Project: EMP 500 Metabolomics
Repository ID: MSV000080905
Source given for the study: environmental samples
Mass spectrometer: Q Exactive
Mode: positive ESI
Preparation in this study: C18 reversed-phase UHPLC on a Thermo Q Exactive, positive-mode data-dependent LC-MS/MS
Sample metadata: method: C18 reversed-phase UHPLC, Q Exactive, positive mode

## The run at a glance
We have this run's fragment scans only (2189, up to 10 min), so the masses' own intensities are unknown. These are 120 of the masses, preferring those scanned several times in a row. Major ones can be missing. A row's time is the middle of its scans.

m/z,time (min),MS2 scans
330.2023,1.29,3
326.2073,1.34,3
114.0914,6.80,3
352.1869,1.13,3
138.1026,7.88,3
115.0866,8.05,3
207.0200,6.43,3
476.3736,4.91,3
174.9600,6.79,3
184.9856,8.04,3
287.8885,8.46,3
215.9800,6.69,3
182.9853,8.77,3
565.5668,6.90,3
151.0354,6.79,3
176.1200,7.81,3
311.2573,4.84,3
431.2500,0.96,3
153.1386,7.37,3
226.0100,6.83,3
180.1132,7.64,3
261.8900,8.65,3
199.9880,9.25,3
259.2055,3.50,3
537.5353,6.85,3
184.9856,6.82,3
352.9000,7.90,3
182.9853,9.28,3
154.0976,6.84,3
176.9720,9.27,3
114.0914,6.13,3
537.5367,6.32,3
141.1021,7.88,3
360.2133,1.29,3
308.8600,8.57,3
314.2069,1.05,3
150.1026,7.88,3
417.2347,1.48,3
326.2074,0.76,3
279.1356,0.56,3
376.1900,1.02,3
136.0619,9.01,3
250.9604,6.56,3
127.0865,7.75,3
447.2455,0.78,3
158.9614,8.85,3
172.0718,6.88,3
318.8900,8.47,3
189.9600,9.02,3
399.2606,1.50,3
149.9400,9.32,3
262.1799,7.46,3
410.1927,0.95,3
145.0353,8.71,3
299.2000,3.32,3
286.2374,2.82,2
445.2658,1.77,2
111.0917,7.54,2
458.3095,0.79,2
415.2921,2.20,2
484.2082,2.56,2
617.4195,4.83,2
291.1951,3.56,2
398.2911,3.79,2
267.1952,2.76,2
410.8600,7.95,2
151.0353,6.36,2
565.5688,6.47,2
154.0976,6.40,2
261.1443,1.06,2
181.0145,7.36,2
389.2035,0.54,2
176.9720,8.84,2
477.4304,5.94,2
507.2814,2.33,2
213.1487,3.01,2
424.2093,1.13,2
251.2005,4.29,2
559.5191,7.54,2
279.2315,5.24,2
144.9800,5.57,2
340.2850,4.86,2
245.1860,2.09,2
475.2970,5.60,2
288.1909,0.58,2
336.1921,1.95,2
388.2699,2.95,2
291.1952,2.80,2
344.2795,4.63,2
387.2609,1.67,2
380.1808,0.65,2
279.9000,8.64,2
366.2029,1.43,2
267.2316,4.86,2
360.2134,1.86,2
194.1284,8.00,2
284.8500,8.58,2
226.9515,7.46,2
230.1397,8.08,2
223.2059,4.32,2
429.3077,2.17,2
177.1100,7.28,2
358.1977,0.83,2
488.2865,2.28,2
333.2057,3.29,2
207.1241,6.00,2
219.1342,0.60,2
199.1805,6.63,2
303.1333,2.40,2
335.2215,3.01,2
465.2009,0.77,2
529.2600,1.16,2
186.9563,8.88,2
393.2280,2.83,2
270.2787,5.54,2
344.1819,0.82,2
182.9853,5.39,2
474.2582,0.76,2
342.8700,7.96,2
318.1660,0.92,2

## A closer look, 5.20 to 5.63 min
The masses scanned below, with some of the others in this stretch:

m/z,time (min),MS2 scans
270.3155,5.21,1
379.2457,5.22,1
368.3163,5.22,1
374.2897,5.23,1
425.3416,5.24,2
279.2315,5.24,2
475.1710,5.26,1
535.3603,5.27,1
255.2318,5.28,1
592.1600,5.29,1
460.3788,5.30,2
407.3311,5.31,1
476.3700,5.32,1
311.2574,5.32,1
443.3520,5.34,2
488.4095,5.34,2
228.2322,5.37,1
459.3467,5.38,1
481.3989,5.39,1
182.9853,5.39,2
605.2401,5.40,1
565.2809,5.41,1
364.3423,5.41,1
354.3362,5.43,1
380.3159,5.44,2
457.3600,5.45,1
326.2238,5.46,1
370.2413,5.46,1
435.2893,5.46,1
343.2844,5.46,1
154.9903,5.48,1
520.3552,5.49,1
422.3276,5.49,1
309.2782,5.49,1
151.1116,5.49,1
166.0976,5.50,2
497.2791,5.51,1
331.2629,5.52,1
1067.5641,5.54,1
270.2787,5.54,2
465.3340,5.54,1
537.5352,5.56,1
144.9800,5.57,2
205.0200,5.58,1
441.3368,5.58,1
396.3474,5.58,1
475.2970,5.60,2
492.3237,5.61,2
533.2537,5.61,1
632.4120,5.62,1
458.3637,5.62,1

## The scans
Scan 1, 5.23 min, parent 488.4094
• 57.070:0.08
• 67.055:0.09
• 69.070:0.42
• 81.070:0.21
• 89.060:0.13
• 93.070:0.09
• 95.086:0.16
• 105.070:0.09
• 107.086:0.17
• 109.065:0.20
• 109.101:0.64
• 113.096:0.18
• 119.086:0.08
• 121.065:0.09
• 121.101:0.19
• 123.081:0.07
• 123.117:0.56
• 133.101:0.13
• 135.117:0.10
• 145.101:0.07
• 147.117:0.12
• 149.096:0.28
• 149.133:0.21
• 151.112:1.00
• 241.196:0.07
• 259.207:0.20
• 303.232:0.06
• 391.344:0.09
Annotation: Likely formula C31H50O3 ([M+NH4]+, ion C31H54NO3+).
Assigned peaks: m/z 303.232 C20H31O2+ (C11H23NO lost); m/z 259.207 C18H27O+; m/z 241.196 C18H25+; m/z 151.112 C10H15O+; m/z 149.133 C11H17+; m/z 149.096 C10H13O+; m/z 147.117 C11H15+; m/z 145.101 C11H13+; m/z 135.117 C10H15+; m/z 133.101 C10H13+; m/z 123.117 C9H15+; m/z 123.081 C8H11O+; m/z 121.101 C9H13+; m/z 121.065 C8H9O+; m/z 119.086 C9H11+; m/z 113.096 C7H13O+; m/z 109.101 C8H13+; m/z 109.065 C7H9O+; m/z 107.086 C8H11+; m/z 105.070 C8H9+; m/z 95.086 C7H11+; m/z 93.070 C7H9+; m/z 81.070 C6H9+; m/z 69.070 C5H9+; m/z 67.055 C5H7+; m/z 57.070 C4H9+

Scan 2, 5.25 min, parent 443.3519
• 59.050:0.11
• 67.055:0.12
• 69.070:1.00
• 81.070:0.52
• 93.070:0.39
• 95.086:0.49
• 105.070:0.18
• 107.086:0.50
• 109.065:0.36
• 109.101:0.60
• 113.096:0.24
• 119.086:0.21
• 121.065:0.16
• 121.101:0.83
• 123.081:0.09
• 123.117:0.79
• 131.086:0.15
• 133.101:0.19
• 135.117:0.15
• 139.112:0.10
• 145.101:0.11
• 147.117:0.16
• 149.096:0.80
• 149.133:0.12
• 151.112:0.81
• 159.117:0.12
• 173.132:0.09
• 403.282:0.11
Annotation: Level 3: related to the [M+H]+ ion of 11-oxo-alpha-amyrin, CC1CCC2(C)CCC3(C)C(=CC(=O)C4C5(C)CCC(O)C(C)(C)C5CCC43C)C2C1C, with +O -CH2 (+1.9793 Da). Formula C29H46O3, [M+H]+. Treat the relationship as a lead only.
Assigned peaks: m/z 173.132 C13H17+; m/z 159.117 C12H15+; m/z 151.112 C10H15O+; m/z 149.133 C11H17+; m/z 149.096 C10H13O+; m/z 147.117 C11H15+; m/z 145.101 C11H13+; m/z 139.112 C9H15O+; m/z 135.117 C10H15+; m/z 133.101 C10H13+; m/z 123.117 C9H15+; m/z 123.081 C8H11O+; m/z 121.101 C9H13+; m/z 121.065 C8H9O+; m/z 119.086 C9H11+; m/z 109.101 C8H13+; m/z 109.065 C7H9O+; m/z 107.086 C8H11+; m/z 105.070 C8H9+; m/z 95.086 C7H11+; m/z 93.070 C7H9+; m/z 81.070 C6H9+; m/z 69.070 C5H9+; m/z 67.055 C5H7+; m/z 59.050 C3H7O+

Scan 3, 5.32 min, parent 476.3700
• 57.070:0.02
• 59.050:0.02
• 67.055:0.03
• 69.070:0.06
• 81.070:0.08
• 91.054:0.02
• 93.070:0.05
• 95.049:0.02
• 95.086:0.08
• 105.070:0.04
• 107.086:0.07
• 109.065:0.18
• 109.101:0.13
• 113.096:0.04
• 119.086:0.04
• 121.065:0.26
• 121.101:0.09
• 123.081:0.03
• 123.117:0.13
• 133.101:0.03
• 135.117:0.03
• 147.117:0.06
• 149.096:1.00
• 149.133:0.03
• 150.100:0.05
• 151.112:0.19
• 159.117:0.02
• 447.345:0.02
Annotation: Small ions: 147.117 C11H15+, 123.117 C9H15+, 121.101 C9H13+, 109.101 C8H13+, 107.086 C8H11+, 95.086 C7H11+, 81.070 C6H9+, 69.070 C5H9+. Candidate ion formulas, none certain: C24H50N3O6+, score 0.16. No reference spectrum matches.

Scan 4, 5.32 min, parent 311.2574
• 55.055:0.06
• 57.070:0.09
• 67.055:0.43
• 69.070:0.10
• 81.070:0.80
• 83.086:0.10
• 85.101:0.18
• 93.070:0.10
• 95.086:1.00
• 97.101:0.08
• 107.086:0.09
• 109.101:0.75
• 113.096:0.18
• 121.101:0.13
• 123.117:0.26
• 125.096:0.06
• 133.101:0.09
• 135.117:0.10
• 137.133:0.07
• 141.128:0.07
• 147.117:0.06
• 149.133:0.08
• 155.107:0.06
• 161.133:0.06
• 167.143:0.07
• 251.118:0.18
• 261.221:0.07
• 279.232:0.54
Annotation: Ion formula C19H35O3+; adduct and structure open. Likely class: Fatty Acyls.
Assigned peaks: m/z 279.232 C18H31O2+ (CH4O lost); m/z 261.221 C18H29O+; m/z 167.143 C11H19O+ (C8H16O2 lost); m/z 161.133 C12H17+; m/z 155.107 C9H15O2+ (C10H20O lost); m/z 149.133 C11H17+ (C8H18O3 lost); m/z 147.117 C11H15+; m/z 141.128 C9H17O+ (C10H18O2 lost); m/z 137.133 C10H17+ (C9H18O3 lost); m/z 135.117 C10H15+ (C9H20O3 lost); m/z 133.101 C10H13+; m/z 125.096 C8H13O+ (C11H22O2 lost); m/z 123.117 C9H15+ (C10H20O3 lost); m/z 121.101 C9H13+ (C10H22O3 lost); m/z 113.096 C7H13O+ (C12H22O2 lost); m/z 109.101 C8H13+; m/z 107.086 C8H11+; m/z 97.101 C7H13+; m/z 95.086 C7H11+; m/z 93.070 C7H9+; m/z 85.101 C6H13+; m/z 83.086 C6H11+; m/z 81.070 C6H9+; m/z 69.070 C5H9+; m/z 67.055 C5H7+; m/z 57.070 C4H9+; m/z 55.055 C4H7+

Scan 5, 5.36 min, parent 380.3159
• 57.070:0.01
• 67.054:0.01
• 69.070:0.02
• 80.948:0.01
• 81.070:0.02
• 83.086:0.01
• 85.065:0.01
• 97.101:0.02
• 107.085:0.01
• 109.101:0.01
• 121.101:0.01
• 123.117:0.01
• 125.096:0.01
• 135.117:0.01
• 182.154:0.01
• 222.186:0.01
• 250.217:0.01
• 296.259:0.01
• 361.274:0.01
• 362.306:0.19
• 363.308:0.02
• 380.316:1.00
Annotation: Likely formula C23H41NO3 ([M+H]+, ion C23H42NO3+).
Assigned peaks: m/z 380.316 C23H42NO3+ (precursor); m/z 362.306 C23H40NO2+ (H2O lost); m/z 296.259 C18H34NO2+ (C5H8O lost); m/z 222.186 C14H24NO+ (C9H18O2 lost); m/z 125.096 C8H13O+; m/z 109.101 C8H13+; m/z 107.085 C8H11+; m/z 97.101 C7H13+; m/z 83.086 C6H11+; m/z 81.070 C6H9+; m/z 69.070 C5H9+; m/z 67.054 C5H7+; m/z 57.070 C4H9+
Possible structures (probability): CCCCC(C)CCCCCCCCCCC(O)=C1C(=O)C(C)N(C)C1=O as [M+H]+: 0.09; CCC(C)CC(C)CCCCCCCCCCC(O)=C1C(=O)CN(C)C1=O as [M+H]+: 0.07; CCCCC(C)CCCCCCCCCCCC(O)=C1C(=O)CN(C)C1=O as [M+H]+: 0.04; CCCCCC(O)CCC1CN(CCCC)C(=O)C1CCCCCCC(=O)O as [M+H-H2O]+: 0.03; not listed: 0.77

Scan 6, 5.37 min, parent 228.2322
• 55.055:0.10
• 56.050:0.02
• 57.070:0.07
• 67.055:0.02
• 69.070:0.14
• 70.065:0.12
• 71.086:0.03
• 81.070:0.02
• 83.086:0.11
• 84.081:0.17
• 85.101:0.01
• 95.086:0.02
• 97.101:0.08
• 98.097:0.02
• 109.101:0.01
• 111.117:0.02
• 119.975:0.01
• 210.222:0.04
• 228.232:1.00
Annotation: Likely formula C14H29NO ([M+H]+, ion C14H30NO+).
Assigned peaks: m/z 228.232 C14H30NO+ (precursor); m/z 210.222 C14H28N+ (H2O lost); m/z 111.117 C8H15+ (C6H15NO lost); m/z 109.101 C8H13+; m/z 98.097 C6H12N+ (C8H18O lost); m/z 97.101 C7H13+ (C7H17NO lost); m/z 95.086 C7H11+; m/z 85.101 C6H13+ (C8H17NO lost); m/z 84.081 C5H10N+ (C9H20O lost); m/z 83.086 C6H11+ (C8H19NO lost); m/z 81.070 C6H9+; m/z 71.086 C5H11+ (C9H19NO lost); m/z 70.065 C4H8N+ (C10H22O lost); m/z 69.070 C5H9+ (C9H21NO lost); m/z 67.055 C5H7+; m/z 57.070 C4H9+ (C10H21NO lost); m/z 56.050 C3H6N+ (C11H24O lost); m/z 55.055 C4H7+ (C10H23NO lost)

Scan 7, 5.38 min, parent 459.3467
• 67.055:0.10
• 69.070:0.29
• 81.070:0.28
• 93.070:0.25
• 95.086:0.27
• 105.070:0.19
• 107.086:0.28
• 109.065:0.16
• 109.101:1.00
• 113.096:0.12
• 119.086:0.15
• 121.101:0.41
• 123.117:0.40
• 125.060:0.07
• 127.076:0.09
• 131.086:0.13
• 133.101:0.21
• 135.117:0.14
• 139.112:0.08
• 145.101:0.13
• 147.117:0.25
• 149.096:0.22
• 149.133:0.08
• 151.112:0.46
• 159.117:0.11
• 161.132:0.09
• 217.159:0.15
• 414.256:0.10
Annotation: Ion formula C29H47O4+; adduct and structure open.
Assigned peaks: m/z 217.159 C15H21O+; m/z 161.132 C12H17+; m/z 159.117 C12H15+; m/z 151.112 C10H15O+; m/z 149.133 C11H17+; m/z 149.096 C10H13O+; m/z 147.117 C11H15+; m/z 145.101 C11H13+; m/z 139.112 C9H15O+; m/z 135.117 C10H15+; m/z 133.101 C10H13+; m/z 131.086 C10H11+; m/z 127.076 C7H11O2+; m/z 125.060 C7H9O2+; m/z 123.117 C9H15+; m/z 121.101 C9H13+; m/z 119.086 C9H11+; m/z 113.096 C7H13O+; m/z 109.101 C8H13+; m/z 109.065 C7H9O+; m/z 107.086 C8H11+; m/z 105.070 C8H9+; m/z 95.086 C7H11+; m/z 93.070 C7H9+; m/z 81.070 C6H9+; m/z 69.070 C5H9+; m/z 67.055 C5H7+

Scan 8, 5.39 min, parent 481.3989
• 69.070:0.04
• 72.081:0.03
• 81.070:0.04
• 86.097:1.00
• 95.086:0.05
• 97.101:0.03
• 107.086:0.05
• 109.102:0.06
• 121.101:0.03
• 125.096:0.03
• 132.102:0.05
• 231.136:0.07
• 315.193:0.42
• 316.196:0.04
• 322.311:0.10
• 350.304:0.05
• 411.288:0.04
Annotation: Ion formula C28H53N2O4+; adduct and structure open. A better scan would help confirm this.
Assigned peaks: m/z 350.304 C22H40NO2+ (C6H13NO2 lost); m/z 322.311 C21H40NO+ (C7H13NO3 lost); m/z 231.136 C10H19N2O4+; m/z 132.102 C6H14NO2+; m/z 109.102 C8H13+; m/z 107.086 C8H11+; m/z 95.086 C7H11+; m/z 86.097 C5H12N+

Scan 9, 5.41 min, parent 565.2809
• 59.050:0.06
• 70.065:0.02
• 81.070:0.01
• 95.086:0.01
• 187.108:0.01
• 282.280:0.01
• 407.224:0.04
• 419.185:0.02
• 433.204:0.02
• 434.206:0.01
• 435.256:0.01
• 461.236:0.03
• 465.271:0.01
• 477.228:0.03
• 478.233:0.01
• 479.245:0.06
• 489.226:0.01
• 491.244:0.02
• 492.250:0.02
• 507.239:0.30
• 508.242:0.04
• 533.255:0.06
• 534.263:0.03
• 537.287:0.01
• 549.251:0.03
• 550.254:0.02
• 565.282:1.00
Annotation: Mass differences fit CH4O to 533.255. Small ions: 70.065 C4H8N+, 59.050 C3H7O+. No formula scored well. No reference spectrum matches.

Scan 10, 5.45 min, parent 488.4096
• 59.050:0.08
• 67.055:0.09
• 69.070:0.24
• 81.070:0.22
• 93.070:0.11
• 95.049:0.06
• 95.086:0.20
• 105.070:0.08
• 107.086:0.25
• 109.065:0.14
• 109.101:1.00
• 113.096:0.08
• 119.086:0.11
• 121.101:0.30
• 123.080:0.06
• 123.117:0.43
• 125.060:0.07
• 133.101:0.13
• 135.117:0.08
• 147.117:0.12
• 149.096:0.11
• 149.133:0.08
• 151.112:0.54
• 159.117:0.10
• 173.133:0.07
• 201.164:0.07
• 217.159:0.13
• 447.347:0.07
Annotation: Likely formula C31H50O3 ([M+NH4]+, ion C31H54NO3+).
Assigned peaks: m/z 217.159 C15H21O+; m/z 201.164 C15H21+; m/z 173.133 C13H17+; m/z 159.117 C12H15+; m/z 151.112 C10H15O+; m/z 149.133 C11H17+; m/z 149.096 C10H13O+; m/z 147.117 C11H15+; m/z 135.117 C10H15+; m/z 133.101 C10H13+; m/z 125.060 C7H9O2+; m/z 123.117 C9H15+; m/z 123.080 C8H11O+; m/z 121.101 C9H13+; m/z 119.086 C9H11+; m/z 113.096 C7H13O+; m/z 109.101 C8H13+; m/z 109.065 C7H9O+; m/z 107.086 C8H11+; m/z 105.070 C8H9+; m/z 95.086 C7H11+; m/z 95.049 C6H7O+; m/z 93.070 C7H9+; m/z 81.070 C6H9+; m/z 69.070 C5H9+; m/z 67.055 C5H7+; m/z 59.050 C3H7O+

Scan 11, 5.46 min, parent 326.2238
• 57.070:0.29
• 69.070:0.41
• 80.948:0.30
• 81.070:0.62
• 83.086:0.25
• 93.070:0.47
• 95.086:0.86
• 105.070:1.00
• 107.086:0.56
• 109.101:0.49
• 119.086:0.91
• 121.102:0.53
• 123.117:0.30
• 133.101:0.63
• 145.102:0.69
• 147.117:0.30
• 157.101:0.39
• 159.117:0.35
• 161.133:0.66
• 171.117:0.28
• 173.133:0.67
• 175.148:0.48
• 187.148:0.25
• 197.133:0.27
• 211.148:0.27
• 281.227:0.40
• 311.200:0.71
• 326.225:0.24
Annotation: Small ions: 173.133 C13H17+, 171.117 C13H15+, 161.133 C12H17+, 159.117 C12H15+, 157.101 C12H13+, 147.117 C11H15+, 145.102 C11H13+, 133.101 C10H13+, 123.117 C9H15+, 121.102 C9H13+, 119.086 C9H11+, 109.101 C8H13+, 107.086 C8H11+, 105.070 C8H9+, 95.086 C7H11+, 93.070 C7H9+, 83.086 C6H11+, 81.070 C6H9+, 69.070 C5H9+, 57.070 C4H9+. Candidate ion formulas, none certain: C18H33NO2P+, score 0.14. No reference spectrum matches.

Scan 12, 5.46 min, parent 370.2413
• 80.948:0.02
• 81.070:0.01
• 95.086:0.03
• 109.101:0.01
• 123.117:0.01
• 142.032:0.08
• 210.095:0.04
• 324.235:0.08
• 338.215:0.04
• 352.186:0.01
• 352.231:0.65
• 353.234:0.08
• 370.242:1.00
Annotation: Ion formula C20H36NO3S+; adduct and structure open.
Assigned peaks: m/z 370.242 C20H36NO3S+ (precursor); m/z 352.231 C20H34NO2S+ (H2O lost); m/z 338.215 C19H32NO2S+ (CH4O lost); m/z 324.235 C19H34NOS+ (CH2O2 lost); m/z 210.095 C11H16NOS+ (C9H20O2 lost); m/z 142.032 C6H8NOS+; m/z 95.086 C7H11+

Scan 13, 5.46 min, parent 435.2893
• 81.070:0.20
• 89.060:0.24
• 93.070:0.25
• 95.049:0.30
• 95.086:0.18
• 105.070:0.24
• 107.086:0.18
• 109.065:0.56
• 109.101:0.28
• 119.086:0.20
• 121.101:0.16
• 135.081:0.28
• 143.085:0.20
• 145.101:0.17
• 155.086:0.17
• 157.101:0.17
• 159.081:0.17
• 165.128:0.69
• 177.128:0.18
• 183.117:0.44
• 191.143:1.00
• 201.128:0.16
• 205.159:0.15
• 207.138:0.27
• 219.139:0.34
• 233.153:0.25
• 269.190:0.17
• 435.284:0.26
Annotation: Tentative composition C29H39O3+.
Assigned peaks: m/z 269.190 C19H25O+ (C10H14O2 lost); m/z 233.153 C15H21O2+; m/z 219.139 C14H19O2+; m/z 207.138 C13H19O2+; m/z 205.159 C14H21O+; m/z 201.128 C14H17O+; m/z 191.143 C13H19O+; m/z 183.117 C14H15+; m/z 177.128 C12H17O+; m/z 165.128 C11H17O+; m/z 159.081 C11H11O+; m/z 157.101 C12H13+; m/z 155.086 C12H11+; m/z 145.101 C11H13+; m/z 143.085 C11H11+; m/z 135.081 C9H11O+; m/z 121.101 C9H13+; m/z 119.086 C9H11+; m/z 109.101 C8H13+; m/z 109.065 C7H9O+; m/z 107.086 C8H11+; m/z 105.070 C8H9+; m/z 95.086 C7H11+; m/z 95.049 C6H7O+; m/z 93.070 C7H9+; m/z 81.070 C6H9+

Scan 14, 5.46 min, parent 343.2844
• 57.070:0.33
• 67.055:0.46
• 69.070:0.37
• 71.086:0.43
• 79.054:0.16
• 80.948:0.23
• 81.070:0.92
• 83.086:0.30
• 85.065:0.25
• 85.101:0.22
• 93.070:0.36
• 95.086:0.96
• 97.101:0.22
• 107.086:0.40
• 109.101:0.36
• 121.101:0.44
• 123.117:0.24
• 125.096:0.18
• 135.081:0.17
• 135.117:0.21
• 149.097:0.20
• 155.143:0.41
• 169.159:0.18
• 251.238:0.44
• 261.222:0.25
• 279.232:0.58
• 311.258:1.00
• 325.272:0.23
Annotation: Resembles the [M+H]+ spectrum of 8-hydroxy-8-(3-octyloxiran-2-yl)octanoic acid (CCCCCCCCC1OC1C(O)CCCCCCC(=O)O, m/z 315.2530); the precursor differs by +C2H4. That gives C20H38O4 ([M+H]+). The link is tentative.
Assigned peaks: m/z 279.232 C18H31O2+; m/z 261.222 C18H29O+; m/z 169.159 C11H21O+ (C9H18O3 lost); m/z 155.143 C10H19O+ (C10H20O3 lost); m/z 149.097 C10H13O+; m/z 135.117 C10H15+; m/z 125.096 C8H13O+; m/z 123.117 C9H15+; m/z 121.101 C9H13+; m/z 109.101 C8H13+; m/z 107.086 C8H11+; m/z 97.101 C7H13+; m/z 95.086 C7H11+; m/z 93.070 C7H9+; m/z 85.101 C6H13+; m/z 83.086 C6H11+; m/z 81.070 C6H9+; m/z 71.086 C5H11+; m/z 69.070 C5H9+; m/z 67.055 C5H7+; m/z 57.070 C4H9+

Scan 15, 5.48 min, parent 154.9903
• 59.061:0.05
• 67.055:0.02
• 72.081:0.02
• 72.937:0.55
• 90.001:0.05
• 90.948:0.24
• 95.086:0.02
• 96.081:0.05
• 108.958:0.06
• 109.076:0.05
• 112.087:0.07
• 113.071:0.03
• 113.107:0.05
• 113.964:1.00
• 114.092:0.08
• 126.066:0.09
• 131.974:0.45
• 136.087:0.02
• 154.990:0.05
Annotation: Likely inorganic or metal-containing ion.

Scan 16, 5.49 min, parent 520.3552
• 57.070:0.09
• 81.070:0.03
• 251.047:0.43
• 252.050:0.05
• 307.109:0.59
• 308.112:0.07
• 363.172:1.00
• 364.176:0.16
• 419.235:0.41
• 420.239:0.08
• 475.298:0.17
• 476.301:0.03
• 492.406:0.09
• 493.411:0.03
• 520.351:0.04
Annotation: Tentatively bis(2,4-ditert-butylphenyl) ethyl phosphate, CCOP(=O)(Oc1ccc(C(C)(C)C)cc1C(C)(C)C)Oc1ccc(C(C)(C)C)cc1C(C)(C)C (C30H47O4P, [M+NH4]+).
Assigned peaks: m/z 520.351 C30H51NO4P+ (precursor); m/z 475.298 C28H44O4P+ (C2H7N lost); m/z 419.235 C24H36O4P+ (C6H15N lost); m/z 363.172 C20H28O4P+ (C10H23N lost); m/z 307.109 C16H20O4P+; m/z 251.047 C12H12O4P+; m/z 57.070 C4H9+
Possible structures for C30H47O4P [M+NH4]+ (probability): bis(2,4-ditert-butylphenyl) ethyl phosphate, CCOP(=O)(Oc1ccc(C(C)(C)C)cc1C(C)(C)C)Oc1ccc(C(C)(C)C)cc1C(C)(C)C: 0.67; not listed: 0.33

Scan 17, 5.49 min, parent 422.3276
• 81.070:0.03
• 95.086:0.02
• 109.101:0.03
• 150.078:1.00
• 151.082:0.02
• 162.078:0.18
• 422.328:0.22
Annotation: Likely formula C26H40N5 ([M]+, ion C26H40N5+).
Assigned peaks: m/z 422.328 C26H40N5+ (precursor); m/z 162.078 C7H8N5+; m/z 150.078 C6H8N5+
Possible structures for C26H40N5 [M]+ (probability): CC(=CC[n+]1cn(C)c2ncnc(N)c21)CCC1(C)C(C)CCC2(C)C(C)=CCCC21: 0.17; CC(=CCn1c[n+](C)c2ncnc(N)c21)CCC1(C)C2=CCCC(C)(C)C2CCC1C: 0.13; CC(=CCn1c[n+](C)c2c(N)ncnc21)CCC1(C)C(C)CCC2(C)C(C)=CCCC21: 0.12; agelasine D, C=C1CCC2C(C)(C)CCCC2(C)C1CCC(C)=CCn1c[n+](C)c2ncnc(N)c21: 0.07; CC(=CC[N+]1=CN(C)c2nncc(N)c21)CCC1(C)C2=CCCC(C)(C)C2CCC1C: 0.07; not listed: 0.44

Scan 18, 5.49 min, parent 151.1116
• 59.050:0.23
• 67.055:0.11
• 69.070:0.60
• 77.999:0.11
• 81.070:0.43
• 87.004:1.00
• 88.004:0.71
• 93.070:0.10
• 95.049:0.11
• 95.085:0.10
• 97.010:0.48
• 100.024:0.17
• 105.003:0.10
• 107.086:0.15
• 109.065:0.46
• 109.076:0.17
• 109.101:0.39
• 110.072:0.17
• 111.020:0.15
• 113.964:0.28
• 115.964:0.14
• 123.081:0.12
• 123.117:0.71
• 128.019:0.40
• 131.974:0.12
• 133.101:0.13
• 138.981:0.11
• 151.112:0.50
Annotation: Ion formula C10H15O+; adduct and structure open.

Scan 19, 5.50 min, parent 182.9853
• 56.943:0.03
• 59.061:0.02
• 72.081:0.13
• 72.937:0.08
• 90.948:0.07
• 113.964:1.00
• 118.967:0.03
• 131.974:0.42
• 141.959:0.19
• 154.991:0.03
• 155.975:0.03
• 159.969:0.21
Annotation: Likely inorganic or metal-containing ion.

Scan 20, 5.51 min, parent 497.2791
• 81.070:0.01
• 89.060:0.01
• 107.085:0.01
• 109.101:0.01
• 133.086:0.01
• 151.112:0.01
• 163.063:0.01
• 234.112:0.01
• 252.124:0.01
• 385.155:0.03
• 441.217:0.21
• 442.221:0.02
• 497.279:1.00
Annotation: Tentatively Cc1c(C)c(S(=O)(=O)NC(N)=NCCCC(N)C(=O)OC(C)(C)C)c(C)c2c1OC(C)(C)CC2 (C24H40N4O5S, [M+H]+). A better scan would help confirm this.
Assigned peaks: m/z 497.279 C24H41N4O5S+ (precursor); m/z 441.217 C20H33N4O5S+ (C4H8 lost); m/z 385.155 C16H25N4O5S+ (C8H16 lost); m/z 109.101 C8H13+; m/z 81.070 C6H9+
Possible structures for C24H40N4O5S [M+H]+ (probability): Cc1c(C)c(S(=O)(=O)NC(N)=NCCCC(N)C(=O)OC(C)(C)C)c(C)c2c1OC(C)(C)CC2: 0.52; not listed: 0.48

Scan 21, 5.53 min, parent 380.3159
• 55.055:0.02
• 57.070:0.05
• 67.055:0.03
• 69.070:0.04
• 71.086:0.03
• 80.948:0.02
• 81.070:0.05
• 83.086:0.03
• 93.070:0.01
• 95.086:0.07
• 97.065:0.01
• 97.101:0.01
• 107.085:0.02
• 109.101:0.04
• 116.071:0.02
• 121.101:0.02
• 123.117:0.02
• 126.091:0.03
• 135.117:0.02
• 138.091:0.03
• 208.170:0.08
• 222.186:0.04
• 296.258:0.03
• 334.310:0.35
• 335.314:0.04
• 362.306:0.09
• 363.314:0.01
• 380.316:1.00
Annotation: Likely formula C23H41NO3 ([M+H]+, ion C23H42NO3+).
Assigned peaks: m/z 380.316 C23H42NO3+ (precursor); m/z 362.306 C23H40NO2+ (H2O lost); m/z 334.310 C22H40NO+ (CH2O2 lost); m/z 296.258 C18H34NO2+ (C5H8O lost); m/z 222.186 C14H24NO+ (C9H18O2 lost); m/z 208.170 C13H22NO+ (C10H20O2 lost); m/z 138.091 C8H12NO+; m/z 135.117 C10H15+; m/z 126.091 C7H12NO+; m/z 123.117 C9H15+; m/z 121.101 C9H13+; m/z 116.071 C5H10NO2+; m/z 109.101 C8H13+; m/z 107.085 C8H11+; m/z 95.086 C7H11+; m/z 83.086 C6H11+; m/z 81.070 C6H9+; m/z 71.086 C5H11+; m/z 69.070 C5H9+; m/z 67.055 C5H7+; m/z 57.070 C4H9+; m/z 55.055 C4H7+

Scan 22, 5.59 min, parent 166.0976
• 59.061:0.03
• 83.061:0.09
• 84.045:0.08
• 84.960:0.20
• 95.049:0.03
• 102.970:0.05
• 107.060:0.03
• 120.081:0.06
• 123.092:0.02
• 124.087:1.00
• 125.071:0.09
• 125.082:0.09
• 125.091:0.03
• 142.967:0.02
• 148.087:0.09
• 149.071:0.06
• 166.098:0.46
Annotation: Likely formula C8H11N3O ([M+H]+, ion C8H12N3O+).
Assigned peaks: m/z 166.098 C8H12N3O+ (precursor); m/z 149.071 C8H9N2O+ (NH3 lost); m/z 148.087 C8H10N3+ (H2O lost); m/z 125.071 C6H9N2O+ (C2H3N lost); m/z 124.087 C6H10N3+ (C2H2O lost); m/z 84.045 C4H6NO+ (C4H6N2 lost); m/z 83.061 C4H7N2+ (C4H5NO lost)

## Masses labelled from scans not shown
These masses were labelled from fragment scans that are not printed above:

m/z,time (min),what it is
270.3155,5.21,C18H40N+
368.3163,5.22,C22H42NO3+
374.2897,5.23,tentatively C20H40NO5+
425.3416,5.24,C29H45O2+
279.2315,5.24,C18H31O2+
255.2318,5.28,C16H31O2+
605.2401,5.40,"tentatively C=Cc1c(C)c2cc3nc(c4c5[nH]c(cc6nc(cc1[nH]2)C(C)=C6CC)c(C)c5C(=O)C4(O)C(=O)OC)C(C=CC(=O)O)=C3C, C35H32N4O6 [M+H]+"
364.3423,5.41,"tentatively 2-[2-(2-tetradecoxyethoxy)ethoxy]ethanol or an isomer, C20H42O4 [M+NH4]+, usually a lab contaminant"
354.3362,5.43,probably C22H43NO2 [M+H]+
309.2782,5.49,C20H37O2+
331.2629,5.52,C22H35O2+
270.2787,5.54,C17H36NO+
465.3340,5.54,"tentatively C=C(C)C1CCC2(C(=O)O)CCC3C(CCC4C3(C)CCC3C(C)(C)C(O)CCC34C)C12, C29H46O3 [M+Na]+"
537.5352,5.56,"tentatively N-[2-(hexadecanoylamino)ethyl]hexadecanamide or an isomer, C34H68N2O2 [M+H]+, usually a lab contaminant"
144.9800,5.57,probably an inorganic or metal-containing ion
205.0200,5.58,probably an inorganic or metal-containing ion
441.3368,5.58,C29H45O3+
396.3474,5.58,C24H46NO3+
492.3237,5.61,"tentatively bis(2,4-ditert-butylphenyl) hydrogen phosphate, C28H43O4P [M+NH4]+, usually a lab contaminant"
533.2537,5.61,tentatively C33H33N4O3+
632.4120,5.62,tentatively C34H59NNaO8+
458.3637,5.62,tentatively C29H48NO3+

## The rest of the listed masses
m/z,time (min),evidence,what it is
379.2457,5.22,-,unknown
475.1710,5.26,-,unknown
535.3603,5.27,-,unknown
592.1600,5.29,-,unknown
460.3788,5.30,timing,probably [M+NH4]+ of the molecule that gives 443.3520 (C29H46O3)
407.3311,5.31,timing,probably [M+H-2H2O]+ of the molecule that gives 443.3520 (C29H46O3)
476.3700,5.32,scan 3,unknown
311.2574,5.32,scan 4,C19H35O3+
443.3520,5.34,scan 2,probably C29H46O3 [M+H]+
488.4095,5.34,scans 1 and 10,probably C31H50O3 [M+NH4]+
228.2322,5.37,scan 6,probably C14H29NO [M+H]+
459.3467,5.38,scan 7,C29H47O4+
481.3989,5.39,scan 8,probably C28H53N2O4+
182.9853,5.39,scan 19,probably an inorganic or metal-containing ion
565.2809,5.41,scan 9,unknown
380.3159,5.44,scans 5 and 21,probably C23H41NO3 [M+H]+
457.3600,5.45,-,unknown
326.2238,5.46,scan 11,unknown
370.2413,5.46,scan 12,C20H36NO3S+
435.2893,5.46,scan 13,tentatively C29H39O3+
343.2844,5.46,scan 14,probably C20H38O4 [M+H]+
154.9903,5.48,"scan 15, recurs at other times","probably an inorganic or metal-containing ion (perhaps background, or a peak's tail)"
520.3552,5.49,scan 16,"tentatively bis(2,4-ditert-butylphenyl) ethyl phosphate, C30H47O4P [M+NH4]+, usually a lab contaminant"
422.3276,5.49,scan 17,probably C26H40N5 [M]+
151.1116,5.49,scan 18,probably C10H15O+
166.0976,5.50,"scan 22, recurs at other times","probably C8H11N3O [M+H]+ (perhaps background, or a peak's tail)"
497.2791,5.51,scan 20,"tentatively Cc1c(C)c(S(=O)(=O)NC(N)=NCCCC(N)C(=O)OC(C)(C)C)c(C)c2c1OC(C)(C)CC2, C24H40N4O5S [M+H]+"
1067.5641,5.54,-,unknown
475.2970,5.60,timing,"probably [M+H]+ of the molecule that gives 492.3237 (C28H43O4P), usually a lab contaminant"

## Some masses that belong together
- At 5.34 min, 3 masses probably come from one molecule, C29H46O3: 443.3520 [M+H]+, 460.3788 [M+NH4]+ and 407.3311 [M+H-2H2O]+.
- At 5.61 min, 2 masses probably come from one molecule, tentatively bis(2,4-ditert-butylphenyl) hydrogen phosphate (C28H43O4P), usually a lab contaminant: 492.3237 [M+NH4]+ and 475.2970 [M+H]+.